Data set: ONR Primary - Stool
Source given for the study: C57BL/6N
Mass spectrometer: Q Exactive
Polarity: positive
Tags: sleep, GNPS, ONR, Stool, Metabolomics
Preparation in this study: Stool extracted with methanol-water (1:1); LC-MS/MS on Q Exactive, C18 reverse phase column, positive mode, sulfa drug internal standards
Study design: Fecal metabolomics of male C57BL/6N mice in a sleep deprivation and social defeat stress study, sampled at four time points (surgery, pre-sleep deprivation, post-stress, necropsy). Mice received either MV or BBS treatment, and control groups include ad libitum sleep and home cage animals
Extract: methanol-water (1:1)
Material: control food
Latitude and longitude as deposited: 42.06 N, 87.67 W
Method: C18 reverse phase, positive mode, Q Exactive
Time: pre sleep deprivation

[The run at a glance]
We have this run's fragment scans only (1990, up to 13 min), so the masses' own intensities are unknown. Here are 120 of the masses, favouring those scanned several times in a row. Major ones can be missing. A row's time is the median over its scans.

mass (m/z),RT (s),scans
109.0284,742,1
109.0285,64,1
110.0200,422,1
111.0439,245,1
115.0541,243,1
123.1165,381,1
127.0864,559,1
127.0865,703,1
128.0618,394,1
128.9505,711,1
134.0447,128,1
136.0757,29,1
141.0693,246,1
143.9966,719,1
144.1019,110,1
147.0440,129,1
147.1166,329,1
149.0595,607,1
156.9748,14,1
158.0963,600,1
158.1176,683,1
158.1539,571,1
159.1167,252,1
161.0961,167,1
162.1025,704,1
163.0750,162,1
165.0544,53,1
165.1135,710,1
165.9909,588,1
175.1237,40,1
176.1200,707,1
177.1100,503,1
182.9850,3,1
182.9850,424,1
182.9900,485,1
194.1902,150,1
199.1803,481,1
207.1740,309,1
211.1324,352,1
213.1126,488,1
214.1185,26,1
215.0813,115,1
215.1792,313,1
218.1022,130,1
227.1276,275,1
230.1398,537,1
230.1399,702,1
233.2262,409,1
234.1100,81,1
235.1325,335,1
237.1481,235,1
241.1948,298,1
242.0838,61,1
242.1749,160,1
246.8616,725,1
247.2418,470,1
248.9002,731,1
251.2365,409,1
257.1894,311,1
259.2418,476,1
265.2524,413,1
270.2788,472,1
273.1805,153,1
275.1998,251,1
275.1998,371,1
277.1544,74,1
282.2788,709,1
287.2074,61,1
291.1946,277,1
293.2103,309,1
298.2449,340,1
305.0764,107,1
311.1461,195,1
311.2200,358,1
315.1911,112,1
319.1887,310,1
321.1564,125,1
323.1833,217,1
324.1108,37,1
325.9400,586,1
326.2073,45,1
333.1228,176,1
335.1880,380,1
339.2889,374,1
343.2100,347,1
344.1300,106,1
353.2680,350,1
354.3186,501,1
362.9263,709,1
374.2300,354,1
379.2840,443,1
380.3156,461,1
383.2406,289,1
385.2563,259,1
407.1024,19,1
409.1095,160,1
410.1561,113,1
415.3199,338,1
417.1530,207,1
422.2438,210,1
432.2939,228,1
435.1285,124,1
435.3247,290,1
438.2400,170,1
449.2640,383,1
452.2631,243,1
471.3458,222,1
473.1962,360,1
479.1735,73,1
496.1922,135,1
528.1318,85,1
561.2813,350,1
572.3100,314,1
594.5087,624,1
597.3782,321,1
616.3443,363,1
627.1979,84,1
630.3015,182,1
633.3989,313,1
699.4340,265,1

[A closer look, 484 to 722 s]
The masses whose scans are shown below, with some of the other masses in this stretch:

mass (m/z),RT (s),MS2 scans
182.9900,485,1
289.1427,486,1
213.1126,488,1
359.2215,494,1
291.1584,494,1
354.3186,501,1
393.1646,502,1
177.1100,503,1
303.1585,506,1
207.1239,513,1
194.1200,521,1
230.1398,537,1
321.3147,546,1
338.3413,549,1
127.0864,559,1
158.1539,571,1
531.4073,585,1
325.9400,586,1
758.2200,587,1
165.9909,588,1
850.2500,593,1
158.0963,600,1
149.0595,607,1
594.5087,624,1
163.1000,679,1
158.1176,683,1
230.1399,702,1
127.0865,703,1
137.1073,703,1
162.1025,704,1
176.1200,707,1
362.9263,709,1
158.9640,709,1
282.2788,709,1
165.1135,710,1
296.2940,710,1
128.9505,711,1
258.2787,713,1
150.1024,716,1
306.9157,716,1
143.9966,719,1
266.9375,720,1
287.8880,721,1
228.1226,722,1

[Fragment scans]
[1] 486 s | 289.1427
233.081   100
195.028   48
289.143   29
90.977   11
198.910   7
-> The ion is C17H21O4+. (p = 0.93).
Peak formulas, by exact mass:
- 289.143 precursor
- 233.081 C13H13O4+
Candidates for C17H20O4 [M+H]+, with the chance of each:
- CCCc1cc(=O)oc2cc(O)c3c(c12)OC(C)(C)CC3: 0.12
- 2,6-dimethoxy-5-methyl-3-(3-methylbut-2-enyl)chromen-4-one, COc1ccc2oc(OC)c(CC=C(C)C)c(=O)c2c1C: 0.05
- CCc1cc(=O)oc2c3c(cc(OC)c12)OC(C)(C)CC3: 0.05
- none of these: 0.78

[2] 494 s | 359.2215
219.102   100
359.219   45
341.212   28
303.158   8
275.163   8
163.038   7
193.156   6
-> The ion is C22H31O4+. (p = 1.00).
Peak formulas, by exact mass:
- 359.219 precursor
- 341.212 C22H29O3+
- 303.158 C18H23O4+
- 275.163 C17H23O3+
- 219.102 C13H15O3+
- 163.038 C9H7O3+

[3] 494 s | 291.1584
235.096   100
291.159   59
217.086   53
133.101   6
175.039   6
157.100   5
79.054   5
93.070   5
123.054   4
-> C17H23O4+; most likely C17H22O4 as [M+H]+. No structure assigned. (p = 0.88).
Peak formulas, by exact mass:
- 291.159 precursor
- 235.096 C13H15O4+
- 217.086 C13H13O3+
- 175.039 C10H7O3+
- 157.100 C12H13+
- 133.101 C10H13+
- 93.070 C7H9+
- 79.054 C6H7+

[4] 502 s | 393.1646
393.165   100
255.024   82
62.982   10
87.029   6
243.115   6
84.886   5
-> Candidate ion formulas, none certain: C22H30ClO2S+, score 0.13.

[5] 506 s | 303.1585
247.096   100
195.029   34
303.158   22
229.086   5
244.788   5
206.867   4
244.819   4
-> Tentative composition C18H23O4+. A better scan would help confirm this. (p = 0.85).
Peak formulas, by exact mass:
- 303.158 precursor
- 247.096 C14H15O4+
- 229.086 C14H13O3+
Candidates for C18H22O4 [M+H]+, with the chance of each:
- terbucromil, CC(C)(C)c1cc(C(C)(C)C)c2oc(C(=O)O)cc(=O)c2c1: 0.28
- CCC(C)c1cc(=O)c2c(O)cc(O)c(CC=C(C)C)c2o1: 0.06
- none of these: 0.66

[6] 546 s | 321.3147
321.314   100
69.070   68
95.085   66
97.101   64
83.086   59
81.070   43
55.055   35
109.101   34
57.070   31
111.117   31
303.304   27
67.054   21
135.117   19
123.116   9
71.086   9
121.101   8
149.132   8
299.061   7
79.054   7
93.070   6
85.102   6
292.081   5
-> The ion is C22H41O+. (p = 1.00). Class: Fatty Acyls.
Peak formulas, by exact mass:
- 321.314 precursor
- 303.304 C22H39+
- 149.132 C11H17+
- 135.117 C10H15+
- 123.116 C9H15+
- 121.101 C9H13+
- 111.117 C8H15+
- 109.101 C8H13+
- 97.101 C7H13+
- 95.085 C7H11+
- 93.070 C7H9+
- 85.102 C6H13+
- 83.086 C6H11+
- 81.070 C6H9+
- 79.054 C6H7+
- 71.086 C5H11+
- 69.070 C5H9+
- 67.054 C5H7+
- 57.070 C4H9+
- 55.055 C4H7+

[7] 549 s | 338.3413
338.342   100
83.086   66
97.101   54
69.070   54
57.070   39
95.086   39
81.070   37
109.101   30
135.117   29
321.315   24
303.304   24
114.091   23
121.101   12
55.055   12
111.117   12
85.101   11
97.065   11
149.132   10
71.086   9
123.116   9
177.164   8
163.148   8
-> Lipid FA 22:1 amide (C22H43NO, [M+H]+), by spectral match. The chain is known only by its carbons and double bonds. Compound class: fatty acid amide.
Peak formulas, by exact mass:
- 338.342 precursor
- 321.315 C22H41O+
- 303.304 C22H39+
- 177.164 C13H21+
- 163.148 C12H19+
- 149.132 C11H17+
- 135.117 C10H15+
- 123.116 C9H15+
- 121.101 C9H13+
- 114.091 C6H12NO+
- 111.117 C8H15+
- 109.101 C8H13+
- 97.101 C7H13+
- 97.065 C6H9O+
- 95.086 C7H11+
- 85.101 C6H13+
- 83.086 C6H11+
- 81.070 C6H9+
- 71.086 C5H11+
- 69.070 C5H9+
- 57.070 C4H9+
- 55.055 C4H7+

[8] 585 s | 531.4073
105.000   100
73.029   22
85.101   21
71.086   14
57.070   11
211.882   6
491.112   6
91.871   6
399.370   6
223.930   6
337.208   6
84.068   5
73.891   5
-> Tentative composition C30H59O5S+. (p = 0.66).
Peak formulas, by exact mass:
- 105.000 C3H5O2S+
- 85.101 C6H13+
- 73.029 C3H5O2+
- 71.086 C5H11+
- 57.070 C4H9+
Candidates for C30H58O5S [M+H]+, with the chance of each:
- Didodecyl 3,3'-sulphinylbispropionate, CCCCCCCCCCCCOC(=O)CC[S+]([O-])CCC(=O)OCCCCCCCCCCCC: 0.28
- CCCCCCCCCCCCOC(=O)CCSCCC(=O)OCCCCCCCCCCCCO (in silico): 0.03
- none of these: 0.69

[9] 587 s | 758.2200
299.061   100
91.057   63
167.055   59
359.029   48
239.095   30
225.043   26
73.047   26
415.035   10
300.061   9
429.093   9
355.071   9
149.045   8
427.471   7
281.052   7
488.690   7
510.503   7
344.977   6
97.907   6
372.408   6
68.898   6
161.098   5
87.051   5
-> Likely siloxane background ion. (p = 0.95)

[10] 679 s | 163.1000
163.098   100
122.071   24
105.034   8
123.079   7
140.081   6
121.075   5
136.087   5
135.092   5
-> The ion is C8H11N4+. (p = 0.92).
Peak formulas, by exact mass:
- 163.098 precursor
- 136.087 C7H10N3+
- 123.079 C6H9N3+•
- 122.071 C6H8N3+
- 121.075 C7H9N2+

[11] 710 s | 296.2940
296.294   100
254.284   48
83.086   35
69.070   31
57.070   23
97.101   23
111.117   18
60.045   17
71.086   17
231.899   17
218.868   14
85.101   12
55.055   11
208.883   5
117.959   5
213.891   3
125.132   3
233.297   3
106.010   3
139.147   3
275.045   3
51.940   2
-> The ion is C19H38NO+. (p = 1.00).
Peak formulas, by exact mass:
- 296.294 precursor
- 254.284 C17H36N+
- 139.147 C10H19+
- 125.132 C9H17+
- 111.117 C8H15+
- 97.101 C7H13+
- 85.101 C6H13+
- 83.086 C6H11+
- 71.086 C5H11+
- 69.070 C5H9+
- 60.045 C2H6NO+
- 57.070 C4H9+
- 55.055 C4H7+

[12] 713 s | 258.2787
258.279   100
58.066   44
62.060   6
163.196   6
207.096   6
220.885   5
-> The ion is C16H36NO+. (p = 0.99).
Peak formulas, by exact mass:
- 258.279 precursor
- 62.060 C2H8NO+
- 58.066 C3H8N+

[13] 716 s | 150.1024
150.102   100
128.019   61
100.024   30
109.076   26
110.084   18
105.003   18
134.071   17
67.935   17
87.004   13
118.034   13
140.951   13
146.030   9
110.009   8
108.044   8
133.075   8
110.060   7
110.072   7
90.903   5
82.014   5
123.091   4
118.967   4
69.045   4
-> Tentative composition C8H12N3+.

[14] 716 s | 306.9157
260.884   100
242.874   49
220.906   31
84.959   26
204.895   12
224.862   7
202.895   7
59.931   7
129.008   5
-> Likely inorganic or metal-containing ion. (p = 0.80)

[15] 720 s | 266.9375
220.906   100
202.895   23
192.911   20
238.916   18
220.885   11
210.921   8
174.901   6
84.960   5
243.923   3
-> Likely inorganic or metal-containing ion. (p = 0.80)

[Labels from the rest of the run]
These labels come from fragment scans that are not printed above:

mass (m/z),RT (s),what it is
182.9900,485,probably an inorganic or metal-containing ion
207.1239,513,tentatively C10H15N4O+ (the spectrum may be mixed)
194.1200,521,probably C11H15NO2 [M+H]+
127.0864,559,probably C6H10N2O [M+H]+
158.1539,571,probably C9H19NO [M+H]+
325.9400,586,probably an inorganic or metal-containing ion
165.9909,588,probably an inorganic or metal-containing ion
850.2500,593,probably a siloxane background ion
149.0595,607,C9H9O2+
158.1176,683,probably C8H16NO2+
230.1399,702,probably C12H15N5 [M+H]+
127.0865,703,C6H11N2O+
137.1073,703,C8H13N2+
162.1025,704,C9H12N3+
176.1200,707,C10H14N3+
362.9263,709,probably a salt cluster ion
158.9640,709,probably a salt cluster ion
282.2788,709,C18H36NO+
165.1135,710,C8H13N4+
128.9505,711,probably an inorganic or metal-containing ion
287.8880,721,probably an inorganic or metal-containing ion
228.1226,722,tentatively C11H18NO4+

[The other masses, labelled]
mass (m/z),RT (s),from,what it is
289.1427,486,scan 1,C17H21O4+
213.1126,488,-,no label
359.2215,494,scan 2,C22H31O4+
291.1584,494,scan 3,probably C17H22O4 [M+H]+
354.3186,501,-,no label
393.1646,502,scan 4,no label
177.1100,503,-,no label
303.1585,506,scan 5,tentatively C18H23O4+
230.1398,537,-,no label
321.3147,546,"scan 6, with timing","probably [M+H-NH3]+ of the molecule that gives 338.3413 (putatively FA 22:1 amide), usually a lab contaminant"
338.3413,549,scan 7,"putatively FA 22:1 amide, C22H43NO [M+H]+, usually a lab contaminant"
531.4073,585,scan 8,tentatively C30H59O5S+
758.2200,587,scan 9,probably a siloxane background ion
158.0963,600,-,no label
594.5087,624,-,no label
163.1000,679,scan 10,C8H11N4+
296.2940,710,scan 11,C19H38NO+
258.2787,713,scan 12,C16H36NO+
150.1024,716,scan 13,tentatively C8H12N3+
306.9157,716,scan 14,probably an inorganic or metal-containing ion
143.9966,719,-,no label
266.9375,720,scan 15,probably an inorganic or metal-containing ion

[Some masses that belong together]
- At 549 s, 2 masses probably come from one molecule, putatively FA 22:1 amide (C22H43NO), usually a lab contaminant: 338.3413 [M+H]+ and 321.3147 [M+H-NH3]+.